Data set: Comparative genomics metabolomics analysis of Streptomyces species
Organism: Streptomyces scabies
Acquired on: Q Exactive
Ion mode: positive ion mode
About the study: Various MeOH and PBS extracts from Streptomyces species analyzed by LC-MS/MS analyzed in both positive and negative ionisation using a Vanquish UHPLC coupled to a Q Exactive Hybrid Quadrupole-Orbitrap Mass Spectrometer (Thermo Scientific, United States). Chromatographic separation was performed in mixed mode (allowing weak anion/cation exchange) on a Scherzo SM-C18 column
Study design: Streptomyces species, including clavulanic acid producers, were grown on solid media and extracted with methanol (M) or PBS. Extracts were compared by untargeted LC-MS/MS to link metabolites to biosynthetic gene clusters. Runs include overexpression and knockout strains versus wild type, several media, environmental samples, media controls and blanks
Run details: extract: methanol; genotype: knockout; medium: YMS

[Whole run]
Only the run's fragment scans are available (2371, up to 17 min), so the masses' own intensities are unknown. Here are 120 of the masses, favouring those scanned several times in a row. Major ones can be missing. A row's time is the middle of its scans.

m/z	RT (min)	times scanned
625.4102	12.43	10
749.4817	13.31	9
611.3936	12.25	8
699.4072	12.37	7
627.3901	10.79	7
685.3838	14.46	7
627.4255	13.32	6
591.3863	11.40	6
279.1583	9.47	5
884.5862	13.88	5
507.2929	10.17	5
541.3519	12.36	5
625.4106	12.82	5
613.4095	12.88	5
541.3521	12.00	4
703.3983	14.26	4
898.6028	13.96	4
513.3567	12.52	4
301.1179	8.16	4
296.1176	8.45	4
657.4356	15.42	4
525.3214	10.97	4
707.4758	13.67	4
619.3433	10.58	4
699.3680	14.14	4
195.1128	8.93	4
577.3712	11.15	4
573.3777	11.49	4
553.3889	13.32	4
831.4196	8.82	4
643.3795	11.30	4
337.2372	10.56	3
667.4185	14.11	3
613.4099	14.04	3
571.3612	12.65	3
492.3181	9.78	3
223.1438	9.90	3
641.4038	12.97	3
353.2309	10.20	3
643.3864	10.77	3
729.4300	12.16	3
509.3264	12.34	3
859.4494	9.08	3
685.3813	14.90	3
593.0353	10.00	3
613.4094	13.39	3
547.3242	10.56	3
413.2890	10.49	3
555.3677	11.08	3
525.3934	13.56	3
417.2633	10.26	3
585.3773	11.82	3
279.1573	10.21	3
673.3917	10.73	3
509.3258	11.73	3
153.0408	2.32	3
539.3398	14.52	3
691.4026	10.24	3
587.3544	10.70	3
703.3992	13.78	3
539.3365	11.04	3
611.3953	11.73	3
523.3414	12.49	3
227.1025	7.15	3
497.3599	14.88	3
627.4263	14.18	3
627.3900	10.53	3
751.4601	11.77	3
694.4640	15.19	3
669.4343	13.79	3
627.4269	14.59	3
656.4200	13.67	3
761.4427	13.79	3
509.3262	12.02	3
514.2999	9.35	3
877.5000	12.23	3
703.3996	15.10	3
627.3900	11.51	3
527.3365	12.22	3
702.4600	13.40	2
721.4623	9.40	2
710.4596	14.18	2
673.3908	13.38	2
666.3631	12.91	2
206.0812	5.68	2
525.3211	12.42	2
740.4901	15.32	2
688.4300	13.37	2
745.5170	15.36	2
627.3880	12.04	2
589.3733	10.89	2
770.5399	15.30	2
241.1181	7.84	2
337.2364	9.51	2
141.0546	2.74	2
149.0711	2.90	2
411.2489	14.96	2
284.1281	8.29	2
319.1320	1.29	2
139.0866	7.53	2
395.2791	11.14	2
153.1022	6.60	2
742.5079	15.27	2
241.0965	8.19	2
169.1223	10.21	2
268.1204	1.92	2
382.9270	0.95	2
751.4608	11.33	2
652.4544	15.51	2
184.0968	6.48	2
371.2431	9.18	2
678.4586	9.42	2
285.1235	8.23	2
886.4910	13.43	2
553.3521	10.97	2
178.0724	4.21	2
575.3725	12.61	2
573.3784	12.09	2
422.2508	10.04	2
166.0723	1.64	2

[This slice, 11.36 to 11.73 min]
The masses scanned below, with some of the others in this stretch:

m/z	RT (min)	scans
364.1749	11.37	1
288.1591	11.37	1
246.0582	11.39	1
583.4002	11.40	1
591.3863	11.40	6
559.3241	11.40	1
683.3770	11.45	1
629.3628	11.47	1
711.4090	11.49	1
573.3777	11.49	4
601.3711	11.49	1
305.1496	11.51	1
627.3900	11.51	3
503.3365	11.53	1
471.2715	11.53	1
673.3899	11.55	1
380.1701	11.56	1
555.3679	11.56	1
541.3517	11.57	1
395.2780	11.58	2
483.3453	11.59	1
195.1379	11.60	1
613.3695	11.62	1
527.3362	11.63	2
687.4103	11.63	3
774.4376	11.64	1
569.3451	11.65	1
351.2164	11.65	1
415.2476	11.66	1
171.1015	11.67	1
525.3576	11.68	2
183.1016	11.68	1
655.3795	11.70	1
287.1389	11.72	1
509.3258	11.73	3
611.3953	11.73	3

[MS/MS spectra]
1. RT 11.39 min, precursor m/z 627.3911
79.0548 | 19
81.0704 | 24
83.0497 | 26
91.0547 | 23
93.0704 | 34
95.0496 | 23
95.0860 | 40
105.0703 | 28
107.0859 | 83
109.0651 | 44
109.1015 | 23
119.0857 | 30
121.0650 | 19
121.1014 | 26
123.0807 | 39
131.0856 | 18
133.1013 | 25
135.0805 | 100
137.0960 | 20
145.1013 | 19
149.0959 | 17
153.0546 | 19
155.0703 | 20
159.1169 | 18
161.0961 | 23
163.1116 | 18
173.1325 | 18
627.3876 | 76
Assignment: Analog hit: carbenoxolone | CC1(C(=O)O)CCC2(C)CCC3(C)C(=CC(=O)C4C5(C)CCC(OC(=O)CCC(=O)O)C(C)(C)C5CCC43C)C2C1 | [M+H]+ | delta +56.0262 | +C3H4O. Ion C37H55O8+, neutral C37H54O8. The formula is firmer than the structure.
Fragment ions: 627.3876: C37H55O8+ (precursor); 173.1325: C13H17+; 163.1116: C11H15O+; 161.0961: C11H13O+; 159.1169: C12H15+; 149.0959: C10H13O+; 145.1013: C11H13+; 137.0960: C9H13O+; 135.0805: C9H11O+; 133.1013: C10H13+; 131.0856: C10H11+; 123.0807: C8H11O+; 121.1014: C9H13+; 121.0650: C8H9O+; 119.0857: C9H11+; 109.1015: C8H13+; 109.0651: C7H9O+; 107.0859: C8H11+; 105.0703: C8H9+; 95.0860: C7H11+; 95.0496: C6H7O+; 93.0704: C7H9+; 91.0547: C7H7+; 83.0497: C5H7O+; 81.0704: C6H9+; 79.0548: C6H7+

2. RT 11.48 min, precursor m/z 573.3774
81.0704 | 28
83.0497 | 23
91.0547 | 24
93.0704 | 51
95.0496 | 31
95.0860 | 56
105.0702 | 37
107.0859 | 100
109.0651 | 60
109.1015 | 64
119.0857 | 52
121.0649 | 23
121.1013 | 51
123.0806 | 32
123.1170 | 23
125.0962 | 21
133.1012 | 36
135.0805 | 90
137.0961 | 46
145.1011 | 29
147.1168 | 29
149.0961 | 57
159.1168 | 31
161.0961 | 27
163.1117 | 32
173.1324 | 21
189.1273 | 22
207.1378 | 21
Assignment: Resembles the [M+H-H2O]+ spectrum of alisol A 24-acetate (CC(=O)OC(C(O)CC(C)C1=C2CC(O)C3C4(C)CCC(=O)C(C)(C)C4CCC3(C)C2(C)CC1)C(C)(C)O, m/z 515.3731); the precursor differs by +C2H2O2. Ion formula C34H53O7+. Treat the relationship as a lead only.
Fragment ions: 207.1378: C13H19O2+; 173.1324: C13H17+; 163.1117: C11H15O+; 159.1168: C12H15+; 149.0961: C10H13O+; 147.1168: C11H15+; 145.1011: C11H13+; 137.0961: C9H13O+; 135.0805: C9H11O+; 133.1012: C10H13+; 125.0962: C8H13O+; 123.1170: C9H15+; 123.0806: C8H11O+; 121.1013: C9H13+; 119.0857: C9H11+; 109.1015: C8H13+; 109.0651: C7H9O+; 107.0859: C8H11+; 105.0702: C8H9+; 95.0860: C7H11+; 93.0704: C7H9+; 91.0547: C7H7+; 83.0497: C5H7O+; 81.0704: C6H9+

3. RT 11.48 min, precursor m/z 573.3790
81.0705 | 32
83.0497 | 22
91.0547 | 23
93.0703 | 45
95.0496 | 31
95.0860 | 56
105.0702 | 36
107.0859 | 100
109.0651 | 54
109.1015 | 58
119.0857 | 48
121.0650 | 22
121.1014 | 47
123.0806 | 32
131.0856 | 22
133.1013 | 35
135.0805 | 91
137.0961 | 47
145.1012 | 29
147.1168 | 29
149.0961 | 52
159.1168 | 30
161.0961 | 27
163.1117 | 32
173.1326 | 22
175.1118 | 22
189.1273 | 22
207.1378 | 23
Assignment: Level 3: related to the [M+H-H2O]+ ion of alisol A 24-acetate, CC(=O)OC(C(O)CC(C)C1=C2CC(O)C3C4(C)CCC(=O)C(C)(C)C4CCC3(C)C2(C)CC1)C(C)(C)O, with +C2H2O2 (+58.0055 Da). That gives C34H53O7+. The scaffold is a hypothesis.
Fragment ions: 207.1378: C13H19O2+; 173.1326: C13H17+; 163.1117: C11H15O+; 159.1168: C12H15+; 149.0961: C10H13O+; 147.1168: C11H15+; 145.1012: C11H13+; 137.0961: C9H13O+; 135.0805: C9H11O+; 133.1013: C10H13+; 131.0856: C10H11+; 123.0806: C8H11O+; 121.1014: C9H13+; 119.0857: C9H11+; 109.1015: C8H13+; 109.0651: C7H9O+; 107.0859: C8H11+; 105.0702: C8H9+; 95.0860: C7H11+; 93.0703: C7H9+; 91.0547: C7H7+; 83.0497: C5H7O+; 81.0705: C6H9+

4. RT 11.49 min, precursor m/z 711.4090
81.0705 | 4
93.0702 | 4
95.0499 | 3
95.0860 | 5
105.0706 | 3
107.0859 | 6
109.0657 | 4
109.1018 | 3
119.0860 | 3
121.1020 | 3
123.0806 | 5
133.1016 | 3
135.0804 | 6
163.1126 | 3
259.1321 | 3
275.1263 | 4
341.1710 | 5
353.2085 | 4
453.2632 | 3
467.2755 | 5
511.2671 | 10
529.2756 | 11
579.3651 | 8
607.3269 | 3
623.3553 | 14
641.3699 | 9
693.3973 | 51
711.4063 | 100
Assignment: Level 4: C43H52F2N4O3 | [M+H]+.
Fragment ions: 711.4063: C43H53F2N4O3+ (precursor); 693.3973: C43H51F2N4O2+ (H2O lost); 641.3699: C41H49F2NO3+•; 529.2756: C37H37O3+; 511.2671: C32H33F2N4+; 353.2085: C24H27F2+; 135.0804: C9H11O+; 123.0806: C8H11O+; 109.1018: C8H13+; 107.0859: C8H11+; 95.0860: C7H11+; 93.0702: C7H9+; 81.0705: C6H9+

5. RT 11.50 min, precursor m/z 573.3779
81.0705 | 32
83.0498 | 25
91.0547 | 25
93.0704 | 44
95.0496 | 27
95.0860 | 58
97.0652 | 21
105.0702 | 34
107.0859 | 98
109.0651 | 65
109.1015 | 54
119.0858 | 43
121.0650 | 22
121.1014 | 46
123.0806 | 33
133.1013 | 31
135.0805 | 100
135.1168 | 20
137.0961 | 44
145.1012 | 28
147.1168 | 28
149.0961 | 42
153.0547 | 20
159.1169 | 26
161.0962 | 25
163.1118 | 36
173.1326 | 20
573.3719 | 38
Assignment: The ion is C34H53O7+. Confidence 0.99.
Fragment ions: 173.1326: C13H17+; 163.1118: C11H15O+; 161.0962: C11H13O+; 159.1169: C12H15+; 153.0547: C8H9O3+; 149.0961: C10H13O+; 147.1168: C11H15+; 145.1012: C11H13+; 137.0961: C9H13O+; 135.1168: C10H15+; 135.0805: C9H11O+; 133.1013: C10H13+; 123.0806: C8H11O+; 121.1014: C9H13+; 121.0650: C8H9O+; 119.0858: C9H11+; 109.1015: C8H13+; 109.0651: C7H9O+; 107.0859: C8H11+; 105.0702: C8H9+; 97.0652: C6H9O+; 95.0860: C7H11+; 95.0496: C6H7O+; 93.0704: C7H9+; 91.0547: C7H7+; 83.0498: C5H7O+; 81.0705: C6H9+

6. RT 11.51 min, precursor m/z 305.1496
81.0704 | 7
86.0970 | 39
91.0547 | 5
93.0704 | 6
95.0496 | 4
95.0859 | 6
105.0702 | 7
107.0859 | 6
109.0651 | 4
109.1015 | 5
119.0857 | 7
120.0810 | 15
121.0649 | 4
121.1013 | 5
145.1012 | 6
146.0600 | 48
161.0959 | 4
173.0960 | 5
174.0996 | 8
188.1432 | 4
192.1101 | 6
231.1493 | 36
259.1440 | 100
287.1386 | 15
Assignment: Ion C16H21N2O4+, likely [M+H]+ of C16H20N2O4; structure open. Confidence 0.95.
Fragment ions: 287.1386: C16H19N2O3+ (H2O lost); 259.1440: C15H19N2O2+ (CH2O2 lost); 231.1493: C14H19N2O+ (C2H2O3 lost); 188.1432: C13H18N+; 173.0960: C12H13O+; 161.0959: C11H13O+; 146.0600: C9H8NO+; 145.1012: C11H13+; 121.1013: C9H13+; 121.0649: C8H9O+; 120.0810: C8H10N+; 119.0857: C9H11+; 109.1015: C8H13+; 109.0651: C7H9O+; 107.0859: C8H11+; 105.0702: C8H9+; 95.0859: C7H11+; 95.0496: C6H7O+; 93.0704: C7H9+; 91.0547: C7H7+; 86.0970: C5H12N+; 81.0704: C6H9+

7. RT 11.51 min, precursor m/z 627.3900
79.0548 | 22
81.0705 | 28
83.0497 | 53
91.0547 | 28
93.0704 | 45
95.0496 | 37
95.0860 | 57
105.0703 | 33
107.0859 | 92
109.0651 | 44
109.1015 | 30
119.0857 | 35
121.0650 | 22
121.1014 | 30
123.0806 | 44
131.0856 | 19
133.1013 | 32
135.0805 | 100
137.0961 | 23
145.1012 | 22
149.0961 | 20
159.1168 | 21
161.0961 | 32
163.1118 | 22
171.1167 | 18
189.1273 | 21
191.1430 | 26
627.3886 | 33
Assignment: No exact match. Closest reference: carbenoxolone, CC1(C(=O)O)CCC2(C)CCC3(C)C(=CC(=O)C4C5(C)CCC(OC(=O)CCC(=O)O)C(C)(C)C5CCC43C)C2C1 ([M+H]+ 571.3629), shifted by +56.0262 (+C3H4O). Ion C37H55O8+, neutral C37H54O8. The formula is firmer than the structure.
Fragment ions: 627.3886: C37H55O8+ (precursor); 191.1430: C13H19O+; 189.1273: C13H17O+; 171.1167: C13H15+; 163.1118: C11H15O+; 161.0961: C11H13O+; 159.1168: C12H15+; 149.0961: C10H13O+; 145.1012: C11H13+; 137.0961: C9H13O+; 135.0805: C9H11O+; 133.1013: C10H13+; 131.0856: C10H11+; 123.0806: C8H11O+; 121.1014: C9H13+; 121.0650: C8H9O+; 119.0857: C9H11+; 109.1015: C8H13+; 109.0651: C7H9O+; 107.0859: C8H11+; 105.0703: C8H9+; 95.0860: C7H11+; 95.0496: C6H7O+; 93.0704: C7H9+; 91.0547: C7H7+; 83.0497: C5H7O+; 81.0705: C6H9+; 79.0548: C6H7+

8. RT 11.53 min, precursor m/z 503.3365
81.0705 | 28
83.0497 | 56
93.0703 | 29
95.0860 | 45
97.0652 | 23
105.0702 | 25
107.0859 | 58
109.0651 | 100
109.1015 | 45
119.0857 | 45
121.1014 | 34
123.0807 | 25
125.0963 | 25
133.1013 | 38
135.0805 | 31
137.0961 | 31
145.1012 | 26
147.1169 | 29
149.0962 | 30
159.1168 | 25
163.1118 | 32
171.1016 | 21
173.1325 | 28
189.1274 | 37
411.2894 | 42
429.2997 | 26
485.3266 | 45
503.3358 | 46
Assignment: The ion is C30H47O6+. Confidence 0.99.
Fragment ions: 503.3358: C30H47O6+ (precursor); 485.3266: C30H45O5+ (H2O lost); 429.2997: C27H41O4+ (C3H6O2 lost); 411.2894: C27H39O3+ (C3H8O3 lost); 189.1274: C13H17O+; 173.1325: C13H17+; 171.1016: C9H15O3+; 163.1118: C11H15O+; 159.1168: C12H15+; 149.0962: C10H13O+; 147.1169: C11H15+; 145.1012: C11H13+; 137.0961: C9H13O+; 135.0805: C9H11O+; 133.1013: C10H13+; 125.0963: C8H13O+; 123.0807: C8H11O+; 121.1014: C9H13+; 119.0857: C9H11+; 109.1015: C8H13+; 109.0651: C7H9O+; 107.0859: C8H11+; 105.0702: C8H9+; 97.0652: C6H9O+; 95.0860: C7H11+; 93.0703: C7H9+; 83.0497: C5H7O+; 81.0705: C6H9+

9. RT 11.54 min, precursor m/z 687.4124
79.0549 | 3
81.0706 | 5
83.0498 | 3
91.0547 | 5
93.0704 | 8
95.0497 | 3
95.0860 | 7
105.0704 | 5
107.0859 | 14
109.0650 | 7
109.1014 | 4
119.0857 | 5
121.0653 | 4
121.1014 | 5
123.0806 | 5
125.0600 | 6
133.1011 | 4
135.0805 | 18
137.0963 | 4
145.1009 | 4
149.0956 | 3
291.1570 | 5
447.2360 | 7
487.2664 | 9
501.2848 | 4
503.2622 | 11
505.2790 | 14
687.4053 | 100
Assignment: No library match. No formula scored well. Low-mass fragments fit 137.0963 C9H13O+, 135.0805 C9H11O+, 133.1011 C10H13+, 125.0600 C7H9O2+, 123.0806 C8H11O+, 121.1014 C9H13+, 121.0653 C8H9O+, 119.0857 C9H11+, 109.1014 C8H13+, 109.0650 C7H9O+, 107.0859 C8H11+, 105.0704 C8H9+, 95.0860 C7H11+, 95.0497 C6H7O+, 93.0704 C7H9+, 91.0547 C7H7+, 83.0498 C5H7O+.

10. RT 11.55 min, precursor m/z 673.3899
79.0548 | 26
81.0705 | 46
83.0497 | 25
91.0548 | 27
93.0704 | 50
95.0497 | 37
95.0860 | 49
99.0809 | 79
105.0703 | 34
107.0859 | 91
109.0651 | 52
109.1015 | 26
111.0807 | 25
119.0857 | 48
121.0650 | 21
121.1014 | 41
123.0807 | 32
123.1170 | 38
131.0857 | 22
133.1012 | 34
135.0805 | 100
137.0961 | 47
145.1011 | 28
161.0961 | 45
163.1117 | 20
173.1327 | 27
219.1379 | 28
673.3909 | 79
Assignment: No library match. Formula candidates: C45H53O5+ 0.14; C33H57N2O12+ 0.13. Low-mass fragments fit 173.1327 C13H17+, 163.1117 C11H15O+, 161.0961 C11H13O+, 145.1011 C11H13+, 137.0961 C9H13O+, 135.0805 C9H11O+, 133.1012 C10H13+, 131.0857 C10H11+, 123.1170 C9H15+, 123.0807 C8H11O+, 121.1014 C9H13+, 121.0650 C8H9O+, 119.0857 C9H11+, 111.0807 C7H11O+, 109.1015 C8H13+, 109.0651 C7H9O+, 107.0859 C8H11+, 105.0703 C8H9+, 99.0809 C6H11O+, 95.0860 C7H11+, 95.0497 C6H7O+, 93.0704 C7H9+, 91.0548 C7H7+, 83.0497 C5H7O+, 81.0705 C6H9+, 79.0548 C6H7+.

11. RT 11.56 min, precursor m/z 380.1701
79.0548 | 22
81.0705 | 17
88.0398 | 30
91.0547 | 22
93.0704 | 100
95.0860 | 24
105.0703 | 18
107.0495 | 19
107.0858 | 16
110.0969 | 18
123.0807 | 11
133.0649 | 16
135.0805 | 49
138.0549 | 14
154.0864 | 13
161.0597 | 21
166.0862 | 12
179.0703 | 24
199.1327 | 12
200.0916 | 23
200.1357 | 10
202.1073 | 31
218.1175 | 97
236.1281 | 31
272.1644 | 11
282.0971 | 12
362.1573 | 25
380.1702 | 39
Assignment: Ion C19H26NO7+, likely [M+H]+ of C19H25NO7; structure open. Confidence 0.78.
Fragment ions: 380.1702: C19H26NO7+ (precursor); 282.0971: C13H16NO6+ (C6H10O lost); 272.1644: C17H22NO2+; 236.1281: C13H18NO3+; 218.1175: C13H16NO2+; 202.1073: C9H16NO4+; 200.0916: C9H14NO4+; 199.1327: C11H19O3+; 179.0703: C10H11O3+; 166.0862: C9H12NO2+; 161.0597: C10H9O2+; 154.0864: C8H12NO2+; 138.0549: C7H8NO2+; 135.0805: C9H11O+; 133.0649: C9H9O+; 123.0807: C8H11O+; 110.0969: C7H12N+; 107.0858: C8H11+; 107.0495: C7H7O+; 105.0703: C8H9+; 95.0860: C7H11+; 93.0704: C7H9+; 91.0547: C7H7+; 88.0398: C3H6NO2+; 81.0705: C6H9+; 79.0548: C6H7+

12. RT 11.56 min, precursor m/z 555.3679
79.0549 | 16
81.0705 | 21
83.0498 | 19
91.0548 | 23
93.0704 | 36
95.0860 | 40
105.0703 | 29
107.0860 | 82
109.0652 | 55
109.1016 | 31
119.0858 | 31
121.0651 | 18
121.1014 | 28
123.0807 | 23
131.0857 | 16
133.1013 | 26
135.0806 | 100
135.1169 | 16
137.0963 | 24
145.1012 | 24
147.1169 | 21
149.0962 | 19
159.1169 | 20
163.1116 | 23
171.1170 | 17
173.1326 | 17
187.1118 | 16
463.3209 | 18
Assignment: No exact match. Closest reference: Cucurbitacin IIb, CC(C)(O)CCC(=O)C(C)(O)C1C(O)CC2(C)C3CC=C4C(CC(O)C(O)C4(C)C)C3(C)C(=O)CC12C ([M+H-2H2O]+ 485.3262), shifted by +70.0419 (+C4H6O). Ion formula C34H51O6+. Treat the relationship as a lead only.
Fragment ions: 173.1326: C13H17+; 171.1170: C13H15+; 163.1116: C11H15O+; 159.1169: C12H15+; 149.0962: C10H13O+; 147.1169: C11H15+; 145.1012: C11H13+; 137.0963: C9H13O+; 135.0806: C9H11O+; 133.1013: C10H13+; 131.0857: C10H11+; 123.0807: C8H11O+; 121.1014: C9H13+; 121.0651: C8H9O+; 119.0858: C9H11+; 109.1016: C8H13+; 109.0652: C7H9O+; 107.0860: C8H11+; 105.0703: C8H9+; 95.0860: C7H11+; 93.0704: C7H9+; 91.0548: C7H7+; 83.0498: C5H7O+; 81.0705: C6H9+; 79.0549: C6H7+

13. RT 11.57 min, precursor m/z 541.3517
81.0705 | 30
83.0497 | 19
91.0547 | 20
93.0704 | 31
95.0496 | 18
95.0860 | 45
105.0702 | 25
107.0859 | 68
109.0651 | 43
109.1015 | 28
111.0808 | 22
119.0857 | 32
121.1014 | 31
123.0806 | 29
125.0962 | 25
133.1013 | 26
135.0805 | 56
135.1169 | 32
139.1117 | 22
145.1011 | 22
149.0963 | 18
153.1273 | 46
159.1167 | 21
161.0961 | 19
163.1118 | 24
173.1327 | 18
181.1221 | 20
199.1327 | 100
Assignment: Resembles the [M+H-2H2O]+ spectrum of Cucurbitacin IIb (CC(C)(O)CCC(=O)C(C)(O)C1C(O)CC2(C)C3CC=C4C(CC(O)C(O)C4(C)C)C3(C)C(=O)CC12C, m/z 485.3262); the precursor differs by +C3H4O. That gives C33H49O6+. The scaffold is a hypothesis.
Fragment ions: 173.1327: C13H17+; 163.1118: C11H15O+; 161.0961: C11H13O+; 159.1167: C12H15+; 149.0963: C10H13O+; 145.1011: C11H13+; 135.0805: C9H11O+; 133.1013: C10H13+; 125.0962: C8H13O+; 123.0806: C8H11O+; 121.1014: C9H13+; 119.0857: C9H11+; 111.0808: C7H11O+; 109.1015: C8H13+; 109.0651: C7H9O+; 107.0859: C8H11+; 105.0702: C8H9+; 95.0860: C7H11+; 95.0496: C6H7O+; 93.0704: C7H9+; 91.0547: C7H7+; 83.0497: C5H7O+; 81.0705: C6H9+

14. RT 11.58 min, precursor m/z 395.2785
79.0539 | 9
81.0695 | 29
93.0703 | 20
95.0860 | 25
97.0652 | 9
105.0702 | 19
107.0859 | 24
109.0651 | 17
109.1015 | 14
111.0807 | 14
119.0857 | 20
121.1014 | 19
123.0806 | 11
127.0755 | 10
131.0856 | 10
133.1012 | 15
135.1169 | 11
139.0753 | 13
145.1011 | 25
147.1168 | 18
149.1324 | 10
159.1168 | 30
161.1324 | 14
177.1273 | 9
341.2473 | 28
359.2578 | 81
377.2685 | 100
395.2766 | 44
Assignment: Ion formula probably C23H39O5+. Confidence 0.64.
Fragment ions: 395.2766: C23H39O5+ (precursor); 377.2685: C23H37O4+ (H2O lost); 359.2578: C23H35O3+ (2 H2O lost); 341.2473: C23H33O2+ (3 H2O lost); 177.1273: C12H17O+; 161.1324: C12H17+; 159.1168: C12H15+; 149.1324: C11H17+; 147.1168: C11H15+; 145.1011: C11H13+; 139.0753: C8H11O2+; 135.1169: C10H15+; 133.1012: C10H13+; 131.0856: C10H11+; 127.0755: C7H11O2+; 123.0806: C8H11O+; 121.1014: C9H13+; 119.0857: C9H11+; 111.0807: C7H11O+; 109.1015: C8H13+; 109.0651: C7H9O+; 107.0859: C8H11+; 105.0702: C8H9+; 97.0652: C6H9O+; 95.0860: C7H11+; 93.0703: C7H9+; 81.0695: C6H9+; 79.0539: C6H7+

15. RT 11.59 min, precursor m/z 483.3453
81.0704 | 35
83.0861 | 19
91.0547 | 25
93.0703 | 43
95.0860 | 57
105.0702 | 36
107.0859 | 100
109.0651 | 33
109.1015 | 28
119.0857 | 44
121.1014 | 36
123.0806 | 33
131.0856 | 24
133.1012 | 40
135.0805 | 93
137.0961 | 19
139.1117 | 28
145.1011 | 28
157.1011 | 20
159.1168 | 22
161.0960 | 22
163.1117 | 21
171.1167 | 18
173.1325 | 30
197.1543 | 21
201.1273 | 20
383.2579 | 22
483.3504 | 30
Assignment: The ion is C31H47O4+. Confidence 1.00.
Fragment ions: 483.3504: C31H47O4+ (precursor); 383.2579: C25H35O3+; 201.1273: C14H17O+; 197.1543: C12H21O2+; 173.1325: C13H17+; 171.1167: C13H15+; 163.1117: C11H15O+; 161.0960: C11H13O+; 159.1168: C12H15+; 157.1011: C12H13+; 145.1011: C11H13+; 139.1117: C9H15O+; 137.0961: C9H13O+; 135.0805: C9H11O+; 133.1012: C10H13+; 131.0856: C10H11+; 123.0806: C8H11O+; 121.1014: C9H13+; 119.0857: C9H11+; 109.1015: C8H13+; 109.0651: C7H9O+; 107.0859: C8H11+; 105.0702: C8H9+; 95.0860: C7H11+; 93.0703: C7H9+; 91.0547: C7H7+; 83.0861: C6H11+; 81.0704: C6H9+

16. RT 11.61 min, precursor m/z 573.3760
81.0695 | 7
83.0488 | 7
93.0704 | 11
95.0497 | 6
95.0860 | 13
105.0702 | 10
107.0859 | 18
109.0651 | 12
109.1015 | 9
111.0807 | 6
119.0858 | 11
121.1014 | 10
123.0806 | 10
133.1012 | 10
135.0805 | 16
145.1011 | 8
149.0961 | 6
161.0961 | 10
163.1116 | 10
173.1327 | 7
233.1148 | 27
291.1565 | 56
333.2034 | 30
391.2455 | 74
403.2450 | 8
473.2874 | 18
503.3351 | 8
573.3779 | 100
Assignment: The ion is C32H54NaO7+. Another ion of the same compound would help confirm this. Confidence 0.95.
Fragment ions: 573.3779: C32H54NaO7+ (precursor); 503.3351: C28H48NaO6+ (C4H6O lost); 473.2874: C26H42NaO6+; 403.2450: C22H36NaO5+; 391.2455: C21H36NaO5+; 333.2034: C18H30NaO4+; 291.1565: C15H24NaO4+; 233.1148: C12H18NaO3+; 173.1327: C13H17+; 163.1116: C11H15O+; 161.0961: C11H13O+; 149.0961: C10H13O+; 145.1011: C11H13+; 135.0805: C9H11O+; 133.1012: C10H13+; 123.0806: C8H11O+; 121.1014: C9H13+; 119.0858: C9H11+; 111.0807: C7H11O+; 109.1015: C8H13+; 109.0651: C7H9O+; 107.0859: C8H11+; 105.0702: C8H9+; 95.0860: C7H11+; 95.0497: C6H7O+; 93.0704: C7H9+; 83.0488: C5H7O+; 81.0695: C6H9+

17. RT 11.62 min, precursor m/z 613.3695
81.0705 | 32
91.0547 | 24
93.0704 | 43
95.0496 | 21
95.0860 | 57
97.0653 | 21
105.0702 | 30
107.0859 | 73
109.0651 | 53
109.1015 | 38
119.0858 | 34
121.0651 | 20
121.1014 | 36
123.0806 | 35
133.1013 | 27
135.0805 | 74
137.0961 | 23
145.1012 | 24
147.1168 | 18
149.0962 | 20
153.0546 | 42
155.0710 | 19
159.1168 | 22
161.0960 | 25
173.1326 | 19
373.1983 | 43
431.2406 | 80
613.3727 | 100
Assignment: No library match. Formula candidates: C31H53N2O10+ 0.51. Assuming C31H53N2O10+: fragments: 431.2406 C20H35N2O8+, 373.1983 C17H29N2O7+, 173.1326 C13H17+, 161.0960 C11H13O+, 159.1168 C12H15+, 155.0710 C8H11O3+, 153.0546 C8H9O3+, 149.0962 C10H13O+, 147.1168 C11H15+, 145.1012 C11H13+, 137.0961 C9H13O+, 135.0805 C9H11O+, 133.1013 C10H13+, 123.0806 C8H11O+, 121.1014 C9H13+, 121.0651 C8H9O+, 119.0858 C9H11+, 109.1015 C8H13+, 109.0651 C7H9O+, 107.0859 C8H11+, 105.0702 C8H9+, 97.0653 C6H9O+, 95.0860 C7H11+, 95.0496 C6H7O+, 93.0704 C7H9+, 91.0547 C7H7+, 81.0705 C6H9+.

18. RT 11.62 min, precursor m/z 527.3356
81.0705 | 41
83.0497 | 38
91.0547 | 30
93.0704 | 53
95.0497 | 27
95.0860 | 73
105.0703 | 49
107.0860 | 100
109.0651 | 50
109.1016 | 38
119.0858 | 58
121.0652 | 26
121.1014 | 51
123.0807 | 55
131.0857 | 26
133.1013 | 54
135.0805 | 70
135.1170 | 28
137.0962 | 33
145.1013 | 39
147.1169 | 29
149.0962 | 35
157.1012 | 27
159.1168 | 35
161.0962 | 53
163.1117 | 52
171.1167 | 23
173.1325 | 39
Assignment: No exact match. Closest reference: Cucurbitacin IIb, CC(C)(O)CCC(=O)C(C)(O)C1C(O)CC2(C)C3CC=C4C(CC(O)C(O)C4(C)C)C3(C)C(=O)CC12C ([M+H-2H2O]+ 485.3262), shifted by +42.0106 (+C2H2O). Ion formula C32H47O6+. The scaffold is a hypothesis.
Fragment ions: 173.1325: C13H17+; 171.1167: C13H15+; 163.1117: C11H15O+; 161.0962: C11H13O+; 159.1168: C12H15+; 157.1012: C12H13+; 149.0962: C10H13O+; 147.1169: C11H15+; 145.1013: C11H13+; 137.0962: C9H13O+; 135.0805: C9H11O+; 133.1013: C10H13+; 131.0857: C10H11+; 123.0807: C8H11O+; 121.1014: C9H13+; 121.0652: C8H9O+; 119.0858: C9H11+; 109.1016: C8H13+; 109.0651: C7H9O+; 107.0860: C8H11+; 105.0703: C8H9+; 95.0860: C7H11+; 95.0497: C6H7O+; 93.0704: C7H9+; 91.0547: C7H7+; 83.0497: C5H7O+; 81.0705: C6H9+

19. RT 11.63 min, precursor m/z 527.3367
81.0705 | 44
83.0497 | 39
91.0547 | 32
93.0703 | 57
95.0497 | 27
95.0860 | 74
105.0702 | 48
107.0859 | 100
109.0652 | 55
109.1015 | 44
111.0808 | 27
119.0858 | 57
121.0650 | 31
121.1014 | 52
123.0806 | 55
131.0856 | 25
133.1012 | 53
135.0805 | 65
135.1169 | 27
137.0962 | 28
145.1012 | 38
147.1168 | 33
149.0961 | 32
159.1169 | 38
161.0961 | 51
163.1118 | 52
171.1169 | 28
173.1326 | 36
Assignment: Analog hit: Cucurbitacin IIb | CC(C)(O)CCC(=O)C(C)(O)C1C(O)CC2(C)C3CC=C4C(CC(O)C(O)C4(C)C)C3(C)C(=O)CC12C | [M+H-2H2O]+ | delta +42.0106 | +C2H2O. That gives C32H47O6+. The link is tentative.
Fragment ions: 173.1326: C13H17+; 171.1169: C13H15+; 163.1118: C11H15O+; 161.0961: C11H13O+; 159.1169: C12H15+; 149.0961: C10H13O+; 147.1168: C11H15+; 145.1012: C11H13+; 137.0962: C9H13O+; 135.0805: C9H11O+; 133.1012: C10H13+; 131.0856: C10H11+; 123.0806: C8H11O+; 121.1014: C9H13+; 121.0650: C8H9O+; 119.0858: C9H11+; 111.0808: C7H11O+; 109.1015: C8H13+; 109.0652: C7H9O+; 107.0859: C8H11+; 105.0702: C8H9+; 95.0860: C7H11+; 95.0497: C6H7O+; 93.0703: C7H9+; 91.0547: C7H7+; 83.0497: C5H7O+; 81.0705: C6H9+

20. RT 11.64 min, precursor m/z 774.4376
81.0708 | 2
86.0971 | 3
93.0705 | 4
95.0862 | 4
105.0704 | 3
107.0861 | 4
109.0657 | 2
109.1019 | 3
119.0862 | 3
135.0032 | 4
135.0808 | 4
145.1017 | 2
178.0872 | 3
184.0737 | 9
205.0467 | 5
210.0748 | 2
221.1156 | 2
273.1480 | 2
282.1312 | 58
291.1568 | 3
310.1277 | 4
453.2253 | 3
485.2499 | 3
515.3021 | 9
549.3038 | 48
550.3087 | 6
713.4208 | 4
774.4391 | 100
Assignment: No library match. No formula scored well. Low-mass fragments fit 135.0808 C9H11O+, 107.0861 C8H11+, 105.0704 C8H9+, 95.0862 C7H11+, 93.0705 C7H9+.

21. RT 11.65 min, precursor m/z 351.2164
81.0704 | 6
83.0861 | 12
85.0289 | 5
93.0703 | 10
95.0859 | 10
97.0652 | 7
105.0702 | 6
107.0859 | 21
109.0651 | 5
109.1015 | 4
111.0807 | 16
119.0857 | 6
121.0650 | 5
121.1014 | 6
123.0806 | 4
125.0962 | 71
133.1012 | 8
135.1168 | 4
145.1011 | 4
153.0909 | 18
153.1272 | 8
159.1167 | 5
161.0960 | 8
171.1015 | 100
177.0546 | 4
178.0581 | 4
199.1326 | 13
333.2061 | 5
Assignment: The ion is C20H31O5+. Confidence 0.96.
Fragment ions: 333.2061: C20H29O4+ (H2O lost); 199.1326: C11H19O3+; 177.0546: C10H9O3+; 171.1015: C9H15O3+; 161.0960: C11H13O+; 159.1167: C12H15+; 153.1272: C10H17O+; 153.0909: C9H13O2+; 145.1011: C11H13+; 135.1168: C10H15+; 133.1012: C10H13+; 125.0962: C8H13O+; 123.0806: C8H11O+; 121.1014: C9H13+; 121.0650: C8H9O+; 119.0857: C9H11+; 111.0807: C7H11O+; 109.1015: C8H13+; 109.0651: C7H9O+; 107.0859: C8H11+; 105.0702: C8H9+; 97.0652: C6H9O+; 95.0859: C7H11+; 93.0703: C7H9+; 85.0289: C4H5O2+; 83.0861: C6H11+; 81.0704: C6H9+

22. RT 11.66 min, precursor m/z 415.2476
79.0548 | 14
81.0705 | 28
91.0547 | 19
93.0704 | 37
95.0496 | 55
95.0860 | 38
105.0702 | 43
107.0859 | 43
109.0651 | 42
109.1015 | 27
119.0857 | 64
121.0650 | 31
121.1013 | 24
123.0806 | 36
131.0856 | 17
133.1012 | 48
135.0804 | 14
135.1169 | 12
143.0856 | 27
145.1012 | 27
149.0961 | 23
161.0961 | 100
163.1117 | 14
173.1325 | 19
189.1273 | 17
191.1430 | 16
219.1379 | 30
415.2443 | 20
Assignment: The ion is C25H35O5+. Confidence 0.98.
Fragment ions: 415.2443: C25H35O5+ (precursor); 219.1379: C14H19O2+; 191.1430: C13H19O+; 189.1273: C13H17O+; 173.1325: C13H17+; 163.1117: C11H15O+; 161.0961: C11H13O+; 149.0961: C10H13O+; 145.1012: C11H13+; 143.0856: C11H11+; 135.1169: C10H15+; 135.0804: C9H11O+; 133.1012: C10H13+; 131.0856: C10H11+; 123.0806: C8H11O+; 121.1013: C9H13+; 121.0650: C8H9O+; 119.0857: C9H11+; 109.1015: C8H13+; 109.0651: C7H9O+; 107.0859: C8H11+; 105.0702: C8H9+; 95.0860: C7H11+; 95.0496: C6H7O+; 93.0704: C7H9+; 91.0547: C7H7+; 81.0705: C6H9+; 79.0548: C6H7+

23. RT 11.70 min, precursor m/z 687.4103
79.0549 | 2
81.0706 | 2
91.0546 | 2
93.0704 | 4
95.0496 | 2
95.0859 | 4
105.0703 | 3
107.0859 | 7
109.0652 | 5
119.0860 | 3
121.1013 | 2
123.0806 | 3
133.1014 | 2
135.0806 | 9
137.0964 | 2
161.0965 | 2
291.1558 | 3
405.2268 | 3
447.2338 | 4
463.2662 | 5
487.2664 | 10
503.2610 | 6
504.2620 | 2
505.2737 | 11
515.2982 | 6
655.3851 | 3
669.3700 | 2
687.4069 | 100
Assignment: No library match. No formula scored well. Mass differences fit CH4O to 655.3851. Low-mass fragments fit 137.0964 C9H13O+, 135.0806 C9H11O+, 133.1014 C10H13+, 123.0806 C8H11O+, 121.1013 C9H13+, 119.0860 C9H11+, 109.0652 C7H9O+, 107.0859 C8H11+, 105.0703 C8H9+, 95.0859 C7H11+, 95.0496 C6H7O+, 93.0704 C7H9+, 91.0546 C7H7+, 79.0549 C6H7+.

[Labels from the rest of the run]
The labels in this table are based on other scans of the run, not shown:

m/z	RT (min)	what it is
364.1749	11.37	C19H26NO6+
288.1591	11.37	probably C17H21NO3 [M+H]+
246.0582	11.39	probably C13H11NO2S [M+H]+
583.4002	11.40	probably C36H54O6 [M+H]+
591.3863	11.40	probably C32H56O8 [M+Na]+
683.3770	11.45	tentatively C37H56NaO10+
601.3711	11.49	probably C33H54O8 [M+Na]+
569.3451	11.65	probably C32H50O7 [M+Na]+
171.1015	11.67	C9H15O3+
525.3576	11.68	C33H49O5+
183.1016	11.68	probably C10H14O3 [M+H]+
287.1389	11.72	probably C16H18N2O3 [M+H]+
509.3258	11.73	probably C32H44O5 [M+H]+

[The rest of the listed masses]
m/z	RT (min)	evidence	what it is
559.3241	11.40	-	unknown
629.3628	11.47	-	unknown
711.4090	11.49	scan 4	probably C43H52F2N4O3 [M+H]+
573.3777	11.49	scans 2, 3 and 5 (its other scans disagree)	C34H53O7+
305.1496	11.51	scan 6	probably C16H20N2O4 [M+H]+
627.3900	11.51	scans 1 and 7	probably C37H54O8 [M+H]+
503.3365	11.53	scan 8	C30H47O6+
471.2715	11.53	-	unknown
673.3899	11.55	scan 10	unknown
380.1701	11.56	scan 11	probably C19H25NO7 [M+H]+
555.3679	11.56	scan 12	C34H51O6+
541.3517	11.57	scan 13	C33H49O6+
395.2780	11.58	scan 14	tentatively C23H39O5+
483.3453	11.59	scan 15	C31H47O4+
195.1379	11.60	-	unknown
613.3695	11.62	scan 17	unknown
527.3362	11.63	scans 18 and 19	C32H47O6+
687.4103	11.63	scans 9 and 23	unknown
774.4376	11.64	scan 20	unknown
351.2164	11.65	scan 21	C20H31O5+
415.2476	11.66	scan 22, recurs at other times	C25H35O5+ (perhaps background, or a peak's tail)
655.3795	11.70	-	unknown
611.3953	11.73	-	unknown